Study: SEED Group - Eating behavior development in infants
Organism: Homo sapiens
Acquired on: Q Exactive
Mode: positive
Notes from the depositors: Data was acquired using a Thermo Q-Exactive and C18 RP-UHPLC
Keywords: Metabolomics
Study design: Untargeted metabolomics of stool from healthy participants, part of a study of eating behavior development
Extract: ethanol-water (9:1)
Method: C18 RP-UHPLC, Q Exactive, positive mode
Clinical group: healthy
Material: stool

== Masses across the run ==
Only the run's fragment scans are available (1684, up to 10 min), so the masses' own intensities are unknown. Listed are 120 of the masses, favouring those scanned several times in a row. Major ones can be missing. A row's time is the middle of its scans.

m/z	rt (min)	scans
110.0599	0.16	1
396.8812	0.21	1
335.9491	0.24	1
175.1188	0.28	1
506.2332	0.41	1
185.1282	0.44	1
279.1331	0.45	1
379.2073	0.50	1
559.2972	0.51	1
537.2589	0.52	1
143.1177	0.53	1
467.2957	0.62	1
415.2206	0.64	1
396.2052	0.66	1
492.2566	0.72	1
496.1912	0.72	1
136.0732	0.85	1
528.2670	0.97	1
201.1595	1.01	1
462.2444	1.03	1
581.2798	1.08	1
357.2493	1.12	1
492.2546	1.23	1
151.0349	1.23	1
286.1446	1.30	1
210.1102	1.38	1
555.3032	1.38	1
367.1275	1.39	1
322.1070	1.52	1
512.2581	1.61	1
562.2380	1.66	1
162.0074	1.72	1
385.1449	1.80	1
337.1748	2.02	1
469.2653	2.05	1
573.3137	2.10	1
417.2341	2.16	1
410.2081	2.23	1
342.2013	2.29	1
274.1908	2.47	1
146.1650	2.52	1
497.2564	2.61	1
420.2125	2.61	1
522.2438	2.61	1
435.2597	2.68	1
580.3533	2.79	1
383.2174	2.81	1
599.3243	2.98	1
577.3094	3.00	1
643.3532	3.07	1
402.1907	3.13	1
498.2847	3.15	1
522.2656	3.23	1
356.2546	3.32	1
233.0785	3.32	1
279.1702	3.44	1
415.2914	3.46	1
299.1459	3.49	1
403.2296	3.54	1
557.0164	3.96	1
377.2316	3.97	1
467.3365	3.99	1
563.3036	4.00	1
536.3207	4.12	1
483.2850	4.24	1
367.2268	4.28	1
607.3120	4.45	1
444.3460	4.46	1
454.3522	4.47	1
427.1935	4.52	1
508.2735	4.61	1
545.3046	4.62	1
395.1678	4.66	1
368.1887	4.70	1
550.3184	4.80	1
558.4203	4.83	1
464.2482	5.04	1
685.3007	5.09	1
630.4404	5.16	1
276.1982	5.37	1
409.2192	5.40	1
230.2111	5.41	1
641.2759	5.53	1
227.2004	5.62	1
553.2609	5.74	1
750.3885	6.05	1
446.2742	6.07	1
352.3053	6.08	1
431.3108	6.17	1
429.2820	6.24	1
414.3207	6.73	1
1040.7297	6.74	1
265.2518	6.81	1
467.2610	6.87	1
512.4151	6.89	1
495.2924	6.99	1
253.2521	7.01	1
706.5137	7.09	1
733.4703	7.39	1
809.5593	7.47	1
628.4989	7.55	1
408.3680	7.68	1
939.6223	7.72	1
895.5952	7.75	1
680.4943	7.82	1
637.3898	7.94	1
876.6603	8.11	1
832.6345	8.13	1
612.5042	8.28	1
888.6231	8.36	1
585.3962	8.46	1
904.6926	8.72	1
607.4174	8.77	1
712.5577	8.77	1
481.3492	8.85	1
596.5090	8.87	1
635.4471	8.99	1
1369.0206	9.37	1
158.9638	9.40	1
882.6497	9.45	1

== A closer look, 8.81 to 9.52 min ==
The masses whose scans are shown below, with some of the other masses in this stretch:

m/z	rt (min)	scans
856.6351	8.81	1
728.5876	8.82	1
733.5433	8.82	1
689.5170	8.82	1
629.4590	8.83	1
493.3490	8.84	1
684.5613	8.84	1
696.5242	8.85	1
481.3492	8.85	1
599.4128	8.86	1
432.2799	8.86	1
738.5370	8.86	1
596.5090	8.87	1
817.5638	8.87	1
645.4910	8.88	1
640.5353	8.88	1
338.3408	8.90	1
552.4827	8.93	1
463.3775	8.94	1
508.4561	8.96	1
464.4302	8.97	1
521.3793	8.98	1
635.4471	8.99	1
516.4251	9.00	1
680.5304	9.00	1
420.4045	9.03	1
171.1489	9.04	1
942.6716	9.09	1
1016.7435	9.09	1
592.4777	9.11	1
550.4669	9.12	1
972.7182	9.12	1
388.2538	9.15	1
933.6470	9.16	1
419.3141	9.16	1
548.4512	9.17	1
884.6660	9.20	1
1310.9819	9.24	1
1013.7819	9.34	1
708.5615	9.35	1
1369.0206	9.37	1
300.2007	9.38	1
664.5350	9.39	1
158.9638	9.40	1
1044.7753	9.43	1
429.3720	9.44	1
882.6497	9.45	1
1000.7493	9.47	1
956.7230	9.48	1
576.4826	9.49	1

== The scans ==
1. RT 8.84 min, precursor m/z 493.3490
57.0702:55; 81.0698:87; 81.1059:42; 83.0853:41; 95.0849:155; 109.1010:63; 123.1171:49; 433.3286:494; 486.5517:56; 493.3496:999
C27H50NaO6+; most likely C27H50O6 as [M+Na]+. No structure assigned. Likely class: Glycerolipids.
Assigned peaks: 57.0702 C4H9+ | 81.0698 C6H9+ | 83.0853 C6H11+ | 95.0849 C7H11+ | 109.1010 C8H13+ | 123.1171 C9H15+ | 433.3286 C25H46NaO4+ loss of C2H4O2 | 493.3496 C27H50NaO6+ (precursor)

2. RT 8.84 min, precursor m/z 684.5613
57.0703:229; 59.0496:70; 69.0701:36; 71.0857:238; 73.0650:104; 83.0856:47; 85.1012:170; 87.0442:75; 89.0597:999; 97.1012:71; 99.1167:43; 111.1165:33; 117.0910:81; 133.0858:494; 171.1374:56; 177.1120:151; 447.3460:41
[M+NH4]+ of C36H74O10; a weak lead is CCCCCCCCCCCCCCCCCCOCCOCCOCCOCCOCCOCCOCCOCCOCCO or something close to it. Likely class: Organooxygen compounds.
Assigned peaks: 57.0703 C4H9+ | 59.0496 C3H7O+ | 71.0857 C5H11+ | 73.0650 C4H9O+ | 83.0856 C6H11+ | 85.1012 C6H13+ | 87.0442 C4H7O2+ | 97.1012 C7H13+ | 99.1167 C7H15+ | 117.0910 C6H13O2+ | 171.1374 C10H19O2+

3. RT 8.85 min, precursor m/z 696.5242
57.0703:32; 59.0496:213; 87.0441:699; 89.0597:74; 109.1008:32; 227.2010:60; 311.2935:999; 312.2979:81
[M+NH4]+ of C36H70O11; a weak lead is CCCCCCCCCCCCCCCCCC(=O)OCCOCCOCCOCCOCCOCCOCCOCCOC(C)=O or something close to it.
Structure candidates for C36H70O11 [M+NH4]+, most likely first: 0.34 CCCCCCCCCCCCCCCCCC(=O)OCCOCCOCCOCCOCCOCCOCCOCCOC(C)=O | 0.27 CCCCCCCCCCCCCCCCCC(=O)OCCOCCOCCOCCOCCOCCOCCOCCC(=O)OC | 0.39 not listed
Assigned peaks: 59.0496 C3H7O+ | 87.0441 C4H7O2+ | 89.0597 C4H9O2+ | 227.2010 C14H27O2+ | 311.2935 C20H39O2+

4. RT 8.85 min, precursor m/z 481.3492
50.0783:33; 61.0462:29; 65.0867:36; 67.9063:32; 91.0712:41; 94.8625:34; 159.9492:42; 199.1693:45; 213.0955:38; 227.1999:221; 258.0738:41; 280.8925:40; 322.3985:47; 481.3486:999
Composition C26H50NaO6+; not identified further. Another ion of the same compound would help confirm this.

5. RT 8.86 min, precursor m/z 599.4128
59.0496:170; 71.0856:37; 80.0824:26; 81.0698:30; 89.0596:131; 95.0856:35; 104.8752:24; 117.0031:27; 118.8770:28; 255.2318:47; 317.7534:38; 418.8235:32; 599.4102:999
Candidate ion formulas, none certain: C33H59O9+, score 0.15. Fragments with one fitting formula: 95.0856 C7H11+, 89.0596 C4H9O2+, 81.0698 C6H9+, 71.0856 C5H11+, 59.0496 C3H7O+. Commonly read as 89.0596 (polyethylene glycol unit), though other structures fit.

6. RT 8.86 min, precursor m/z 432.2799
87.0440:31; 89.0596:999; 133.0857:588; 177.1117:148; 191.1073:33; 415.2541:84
Likely Nonaethylene glycol, OCCOCCOCCOCCOCCOCCOCCOCCOCCO (C18H38O10, [M+NH4]+). Likely class: Organooxygen compounds.
Structure candidates for C18H38O10 [M+NH4]+, most likely first: 0.87 Nonaethylene glycol, OCCOCCOCCOCCOCCOCCOCCOCCOCCO | 0.13 not listed
Assigned peaks: 89.0596 C4H9O2+ from *CCOCCO | 177.1117 C8H17O4+ from *CCOCCOCCOCCO | 415.2541 C18H39O10+ loss of NH3

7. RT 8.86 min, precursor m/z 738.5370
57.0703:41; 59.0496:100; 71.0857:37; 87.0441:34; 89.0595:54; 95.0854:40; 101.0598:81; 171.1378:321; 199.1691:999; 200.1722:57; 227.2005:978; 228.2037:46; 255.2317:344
Ion formula probably C38H76NO12+.
Assigned peaks: 57.0703 C4H9+ | 59.0496 C3H7O+ | 89.0595 C4H9O2+ | 95.0854 C7H11+ | 101.0598 C5H9O2+ | 171.1378 C10H19O2+ | 199.1691 C12H23O2+ | 227.2005 C14H27O2+ | 255.2317 C16H31O2+

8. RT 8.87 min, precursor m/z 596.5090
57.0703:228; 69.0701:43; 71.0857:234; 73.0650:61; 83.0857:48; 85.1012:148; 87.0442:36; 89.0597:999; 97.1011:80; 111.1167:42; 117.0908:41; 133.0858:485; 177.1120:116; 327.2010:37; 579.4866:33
[M+NH4]+ of C32H66O8; a weak lead is CCCCCCCCCCCCCCCCCCOCCOCCOCCOCCOCCOCCOCCO or something close to it. Likely class: Organooxygen compounds.
Assigned peaks: 57.0703 C4H9+ | 69.0701 C5H9+ | 71.0857 C5H11+ | 73.0650 C4H9O+ | 83.0857 C6H11+ | 85.1012 C6H13+ | 97.1011 C7H13+ | 111.1167 C8H15+ | 117.0908 C6H13O2+

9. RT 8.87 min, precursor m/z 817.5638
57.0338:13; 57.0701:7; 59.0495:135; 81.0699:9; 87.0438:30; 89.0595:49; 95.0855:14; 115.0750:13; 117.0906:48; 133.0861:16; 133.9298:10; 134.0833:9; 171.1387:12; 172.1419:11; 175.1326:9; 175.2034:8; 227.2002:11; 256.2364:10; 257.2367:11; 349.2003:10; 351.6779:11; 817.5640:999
[M+Na]+ of C42H82O13; a weak lead is CCCCCCCCCCCC(=O)OCCOCCOCCOCCOCCOCCOCCOCCOCCOCCOC(=O)CCCCCCCCC or something close to it. This scan alone may not settle the call.
Assigned peaks: 57.0338 C3H5O+ | 57.0701 C4H9+ | 59.0495 C3H7O+ | 81.0699 C6H9+ | 87.0438 C4H7O2+ | 89.0595 C4H9O2+ | 95.0855 C7H11+ | 115.0750 C6H11O2+ | 117.0906 C6H13O2+ | 171.1387 C10H19O2+ | 175.1326 C9H19O3+ | 227.2002 C14H27O2+ | 349.2003 C20H29O5+ | 817.5640 C42H82NaO13+ (precursor)

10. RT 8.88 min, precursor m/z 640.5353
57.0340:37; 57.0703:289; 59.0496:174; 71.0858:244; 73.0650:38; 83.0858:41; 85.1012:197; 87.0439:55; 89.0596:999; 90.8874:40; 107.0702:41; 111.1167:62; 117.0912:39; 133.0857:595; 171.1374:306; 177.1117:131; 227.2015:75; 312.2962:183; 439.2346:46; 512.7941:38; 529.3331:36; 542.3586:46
[M+NH4]+ of C34H70O9; a weak lead is CCCCCCCCCCCCCCCCCCOCCOCCOCCOCCOCCOCCOCCOCCO or something close to it. Likely class: Organooxygen compounds.
Assigned peaks: 57.0703 C4H9+ | 59.0496 C3H7O+ | 71.0858 C5H11+ | 83.0858 C6H11+ | 85.1012 C6H13+ | 87.0439 C4H7O2+ | 107.0702 C4H11O3+ | 111.1167 C8H15+ | 171.1374 C10H19O2+ | 227.2015 C14H27O2+

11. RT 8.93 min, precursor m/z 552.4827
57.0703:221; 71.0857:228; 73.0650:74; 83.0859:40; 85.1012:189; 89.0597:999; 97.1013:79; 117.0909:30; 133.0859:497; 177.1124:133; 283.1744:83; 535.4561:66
[M+NH4]+ of C30H62O7; a weak lead is CCCCCCCCCCCCCCCCCCOCCOCCOCCOCCOCCOCCO or something close to it.
Assigned peaks: 57.0703 C4H9+ | 71.0857 C5H11+ | 73.0650 C4H9O+ | 83.0859 C6H11+ | 85.1012 C6H13+ | 97.1013 C7H13+ | 283.1744 C12H27O7+ | 535.4561 C30H63O7+ loss of NH3

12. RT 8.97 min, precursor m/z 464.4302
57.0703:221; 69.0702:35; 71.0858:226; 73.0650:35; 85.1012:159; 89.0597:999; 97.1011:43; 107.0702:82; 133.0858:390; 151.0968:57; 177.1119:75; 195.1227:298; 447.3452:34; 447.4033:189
[M+NH4]+ of C26H54O5; a weak lead is 2-[2-[2-(2-octadecoxyethoxy)ethoxy]ethoxy]ethanol, CCCCCCCCCCCCCCCCCCOCCOCCOCCOCCO or something close to it. Likely class: Organooxygen compounds.
Assigned peaks: 57.0703 C4H9+ | 71.0858 C5H11+ | 85.1012 C6H13+ | 97.1011 C7H13+ | 107.0702 C4H11O3+ | 151.0968 C6H15O4+ | 195.1227 C8H19O5+ | 447.4033 C26H55O5+ loss of NH3

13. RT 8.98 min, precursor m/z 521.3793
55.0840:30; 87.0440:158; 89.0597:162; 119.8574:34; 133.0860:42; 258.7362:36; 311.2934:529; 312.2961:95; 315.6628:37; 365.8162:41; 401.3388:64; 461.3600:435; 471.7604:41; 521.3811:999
C29H54NaO6+; most likely C29H54O6 as [M+Na]+. No structure assigned.
Assigned peaks: 87.0440 C4H7O2+ | 311.2934 C20H39O2+ | 401.3388 C25H46NaO2+ loss of C4H8O4 | 461.3600 C27H50NaO4+ loss of C2H4O2 | 521.3811 C29H54NaO6+ (precursor)

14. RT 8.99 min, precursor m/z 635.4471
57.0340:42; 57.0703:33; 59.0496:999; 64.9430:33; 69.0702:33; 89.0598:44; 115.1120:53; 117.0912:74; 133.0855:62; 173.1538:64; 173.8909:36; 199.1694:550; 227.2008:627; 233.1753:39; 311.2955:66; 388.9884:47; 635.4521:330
Candidate ion formulas, none certain: C32H63N2O10+, score 0.15; C35H64NaO8+, score 0.09. Fragments with one fitting formula: 173.1538 C10H21O2+, 117.0912 C6H13O2+, 115.1120 C7H15O+, 59.0496 C3H7O+.

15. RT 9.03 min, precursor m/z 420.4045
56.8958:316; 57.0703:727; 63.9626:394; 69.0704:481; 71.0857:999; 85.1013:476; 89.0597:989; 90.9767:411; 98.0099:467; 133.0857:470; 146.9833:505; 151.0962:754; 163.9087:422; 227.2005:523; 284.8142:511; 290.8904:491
[M+NH4]+ of C24H50O4; a weak lead is 2-[2-(2-octadecoxyethoxy)ethoxy]ethanol, CCCCCCCCCCCCCCCCCCOCCOCCOCCO or something close to it. This scan alone may not settle the call.
Assigned peaks: 57.0703 C4H9+ | 69.0704 C5H9+ | 71.0857 C5H11+ | 85.1013 C6H13+ | 151.0962 C6H15O4+ | 227.2005 C14H27O2+

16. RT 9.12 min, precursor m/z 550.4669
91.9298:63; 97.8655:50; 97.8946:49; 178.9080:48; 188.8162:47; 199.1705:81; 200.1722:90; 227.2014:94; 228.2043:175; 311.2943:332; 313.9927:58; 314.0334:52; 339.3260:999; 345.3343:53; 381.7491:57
Ion formula probably C30H64NO7+. This scan alone may not settle the call. Much of the strong signal is not assigned to this ion.

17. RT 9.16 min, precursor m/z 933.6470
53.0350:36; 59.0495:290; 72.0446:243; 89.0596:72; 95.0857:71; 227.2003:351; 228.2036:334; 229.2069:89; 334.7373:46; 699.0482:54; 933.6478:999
[M+Na]+ of C48H94O15; a weak lead is CCCCCCCCCCCC(=O)OCCOCCOCCOCCOCCOCCOCCOCCOCCOCCOCCOCCOC(=O)CCCCCCCCCCC or something close to it.

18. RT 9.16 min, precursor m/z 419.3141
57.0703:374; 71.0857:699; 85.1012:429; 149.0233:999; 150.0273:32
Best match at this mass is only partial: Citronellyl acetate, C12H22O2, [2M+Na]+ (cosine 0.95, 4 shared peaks). Candidate ion formulas, none certain: C26H43O4+, score 0.78. Top candidate: [M+H]+ of C26H42O4. If C26H43O4+: fragments: 149.0233 C8H5O3+, 85.1012 C6H13+, 71.0857 C5H11+, 57.0703 C4H9+.

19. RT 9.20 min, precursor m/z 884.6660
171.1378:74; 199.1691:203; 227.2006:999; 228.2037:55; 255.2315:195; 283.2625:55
C46H94NO14+; most likely C46H90O14 as [M+NH4]+. No structure assigned.
Assigned peaks: 171.1378 C10H19O2+ | 199.1691 C12H23O2+ | 227.2006 C14H27O2+ | 255.2315 C16H31O2+ | 283.2625 C18H35O2+

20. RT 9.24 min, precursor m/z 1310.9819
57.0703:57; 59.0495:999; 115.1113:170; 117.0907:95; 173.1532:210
Fragments with one fitting formula: 59.0495 C3H7O+, 57.0703 C4H9+.

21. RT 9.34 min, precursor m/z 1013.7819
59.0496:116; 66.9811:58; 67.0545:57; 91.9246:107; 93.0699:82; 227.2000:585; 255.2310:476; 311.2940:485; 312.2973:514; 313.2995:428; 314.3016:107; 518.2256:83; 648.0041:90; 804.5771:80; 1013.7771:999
Fragments with one fitting formula: 93.0699 C7H9+, 67.0545 C5H7+, 59.0496 C3H7O+.

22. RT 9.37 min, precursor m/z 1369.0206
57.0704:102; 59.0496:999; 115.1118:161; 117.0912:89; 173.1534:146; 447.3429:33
Fragments with one fitting formula: 117.0912 C6H13O2+, 115.1118 C7H15O+, 59.0496 C3H7O+, 57.0704 C4H9+.

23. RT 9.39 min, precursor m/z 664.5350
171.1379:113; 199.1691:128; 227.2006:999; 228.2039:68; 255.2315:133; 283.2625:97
[M+NH4]+ of C36H70O9; a weak lead is CCCCCCCCCCCCCCCC(=O)OCCOCCOCCOCCOCCOCCOC(=O)CCCCCCC or something close to it.
Structure candidates for C36H70O9 [M+NH4]+, most likely first: 0.29 CCCCCCCCCCCCCCCC(=O)OCCOCCOCCOCCOCCOCCOC(=O)CCCCCCC | 0.28 CCCCCCCCCCCC(=O)OCCOCCOCCOCCOCCOCCOC(=O)CCCCCCCCCCC | 0.04 CCCCCCCCCCCCCC(=O)OCCOCCOCCOCCOCCOCCOC(=O)CCCCCCCCC (in silico) | 0.39 not listed
Assigned peaks: 171.1379 C10H19O2+ | 199.1691 C12H23O2+ | 227.2006 C14H27O2+ | 255.2315 C16H31O2+ | 283.2625 C18H35O2+

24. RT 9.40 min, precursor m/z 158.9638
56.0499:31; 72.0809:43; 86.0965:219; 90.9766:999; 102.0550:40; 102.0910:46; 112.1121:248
Unassigned.

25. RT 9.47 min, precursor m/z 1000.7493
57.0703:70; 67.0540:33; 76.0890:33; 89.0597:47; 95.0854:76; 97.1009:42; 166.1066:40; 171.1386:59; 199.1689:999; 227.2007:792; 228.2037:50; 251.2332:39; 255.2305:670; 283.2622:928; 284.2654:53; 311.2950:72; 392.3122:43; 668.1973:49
Fragments with one fitting formula: 171.1386 C10H19O2+, 95.0854 C7H11+, 57.0703 C4H9+.

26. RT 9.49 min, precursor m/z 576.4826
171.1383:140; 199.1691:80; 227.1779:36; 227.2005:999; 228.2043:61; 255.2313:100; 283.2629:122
[M+NH4]+ of C32H62O7; a weak lead is CCCCCCCCCCCC(=O)OCCOCCOCCOCCOC(=O)CCCCCCCCCCC or something close to it.
Assigned peaks: 171.1383 C10H19O2+ | 199.1691 C12H23O2+ | 227.2005 C14H27O2+ | 255.2313 C16H31O2+ | 283.2629 C18H35O2+

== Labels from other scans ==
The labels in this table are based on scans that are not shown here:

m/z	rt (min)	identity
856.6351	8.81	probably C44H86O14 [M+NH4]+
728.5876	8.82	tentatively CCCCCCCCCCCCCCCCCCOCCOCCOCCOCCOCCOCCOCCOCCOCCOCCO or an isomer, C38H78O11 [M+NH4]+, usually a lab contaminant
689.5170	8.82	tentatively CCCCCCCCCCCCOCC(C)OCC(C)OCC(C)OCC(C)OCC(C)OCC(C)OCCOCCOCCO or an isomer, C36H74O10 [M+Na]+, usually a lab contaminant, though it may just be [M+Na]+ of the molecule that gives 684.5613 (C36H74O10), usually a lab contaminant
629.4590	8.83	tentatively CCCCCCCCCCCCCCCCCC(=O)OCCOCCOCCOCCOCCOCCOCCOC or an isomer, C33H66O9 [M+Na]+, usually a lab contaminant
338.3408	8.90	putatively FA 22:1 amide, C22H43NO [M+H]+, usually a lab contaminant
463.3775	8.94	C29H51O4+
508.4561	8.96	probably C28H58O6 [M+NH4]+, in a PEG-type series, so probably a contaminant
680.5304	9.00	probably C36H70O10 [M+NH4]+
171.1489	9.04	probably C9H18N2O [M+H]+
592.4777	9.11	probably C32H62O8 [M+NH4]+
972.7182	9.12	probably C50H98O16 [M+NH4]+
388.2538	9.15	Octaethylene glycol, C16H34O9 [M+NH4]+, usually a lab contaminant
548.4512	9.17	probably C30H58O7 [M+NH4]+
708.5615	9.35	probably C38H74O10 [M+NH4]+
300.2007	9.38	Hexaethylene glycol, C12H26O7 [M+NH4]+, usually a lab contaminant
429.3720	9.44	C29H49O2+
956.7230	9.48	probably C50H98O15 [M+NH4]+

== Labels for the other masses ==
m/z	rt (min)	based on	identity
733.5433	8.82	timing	probably [M+Na]+ of the molecule that gives 728.5876 (C38H78O11), usually a lab contaminant
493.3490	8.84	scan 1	probably C27H50O6 [M+Na]+
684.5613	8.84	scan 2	tentatively CCCCCCCCCCCCCCCCCCOCCOCCOCCOCCOCCOCCOCCOCCOCCO or an isomer, C36H74O10 [M+NH4]+, usually a lab contaminant
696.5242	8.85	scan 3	tentatively CCCCCCCCCCCCCCCCCC(=O)OCCOCCOCCOCCOCCOCCOCCOCCOC(C)=O or an isomer, C36H70O11 [M+NH4]+, usually a lab contaminant
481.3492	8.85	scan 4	probably C26H50NaO6+
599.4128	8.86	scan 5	unknown
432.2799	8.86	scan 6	likely Nonaethylene glycol, C18H38O10 [M+NH4]+, usually a lab contaminant
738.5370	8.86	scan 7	tentatively C38H76NO12+
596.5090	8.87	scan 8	tentatively CCCCCCCCCCCCCCCCCCOCCOCCOCCOCCOCCOCCOCCO or an isomer, C32H66O8 [M+NH4]+, usually a lab contaminant
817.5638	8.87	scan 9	tentatively CCCCCCCCCCCC(=O)OCCOCCOCCOCCOCCOCCOCCOCCOCCOCCOC(=O)CCCCCCCCC or an isomer, C42H82O13 [M+Na]+, usually a lab contaminant
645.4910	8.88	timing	probably [M+Na]+ of the molecule that gives 640.5353 (tentatively CCCCCCCCCCCCCCCCCCOCCOCCOCCOCCOCCOCCOCCOCCO or an isomer), usually a lab contaminant
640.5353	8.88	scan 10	tentatively CCCCCCCCCCCCCCCCCCOCCOCCOCCOCCOCCOCCOCCOCCO or an isomer, C34H70O9 [M+NH4]+, usually a lab contaminant
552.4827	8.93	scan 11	tentatively CCCCCCCCCCCCCCCCCCOCCOCCOCCOCCOCCOCCO or an isomer, C30H62O7 [M+NH4]+, usually a lab contaminant
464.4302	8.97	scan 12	tentatively 2-[2-[2-(2-octadecoxyethoxy)ethoxy]ethoxy]ethanol or an isomer, C26H54O5 [M+NH4]+, usually a lab contaminant
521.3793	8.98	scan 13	probably C29H54O6 [M+Na]+
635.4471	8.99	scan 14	unknown
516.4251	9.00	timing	probably [M+NH4]+ of the molecule that gives 521.3793 (C29H54O6)
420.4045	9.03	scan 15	tentatively 2-[2-(2-octadecoxyethoxy)ethoxy]ethanol or an isomer, C24H50O4 [M+NH4]+, usually a lab contaminant
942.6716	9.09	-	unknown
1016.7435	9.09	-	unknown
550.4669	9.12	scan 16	tentatively C30H64NO7+ (the spectrum may be mixed)
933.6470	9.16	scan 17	tentatively CCCCCCCCCCCC(=O)OCCOCCOCCOCCOCCOCCOCCOCCOCCOCCOCCOCCOC(=O)CCCCCCCCCCC or an isomer, C48H94O15 [M+Na]+, usually a lab contaminant
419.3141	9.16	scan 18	unknown
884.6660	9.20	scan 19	probably C46H90O14 [M+NH4]+
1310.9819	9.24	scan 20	unknown
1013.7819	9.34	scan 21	unknown
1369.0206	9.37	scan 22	unknown
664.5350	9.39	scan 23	tentatively CCCCCCCCCCCCCCCC(=O)OCCOCCOCCOCCOCCOCCOC(=O)CCCCCCC or an isomer, C36H70O9 [M+NH4]+, usually a lab contaminant
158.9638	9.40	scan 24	unknown
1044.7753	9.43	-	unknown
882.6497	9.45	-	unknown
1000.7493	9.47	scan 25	unknown
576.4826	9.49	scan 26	tentatively CCCCCCCCCCCC(=O)OCCOCCOCCOCCOC(=O)CCCCCCCCCCC or an isomer, C32H62O7 [M+NH4]+, usually a lab contaminant

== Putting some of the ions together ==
- At 8.82 min, 2 masses probably come from one molecule, tentatively CCCCCCCCCCCCCCCCCCOCCOCCOCCOCCOCCOCCOCCOCCOCCOCCO or an isomer (C38H78O11), usually a lab contaminant: 728.5876 [M+NH4]+ and 733.5433 [M+Na]+.
- At 8.88 min, 2 masses probably come from one molecule, tentatively CCCCCCCCCCCCCCCCCCOCCOCCOCCOCCOCCOCCOCCOCCO or an isomer (C34H70O9), usually a lab contaminant: 640.5353 [M+NH4]+ and 645.4910 [M+Na]+.
- At 8.98 min, 2 masses probably come from one molecule, C29H54O6: 521.3793 [M+Na]+ and 516.4251 [M+NH4]+.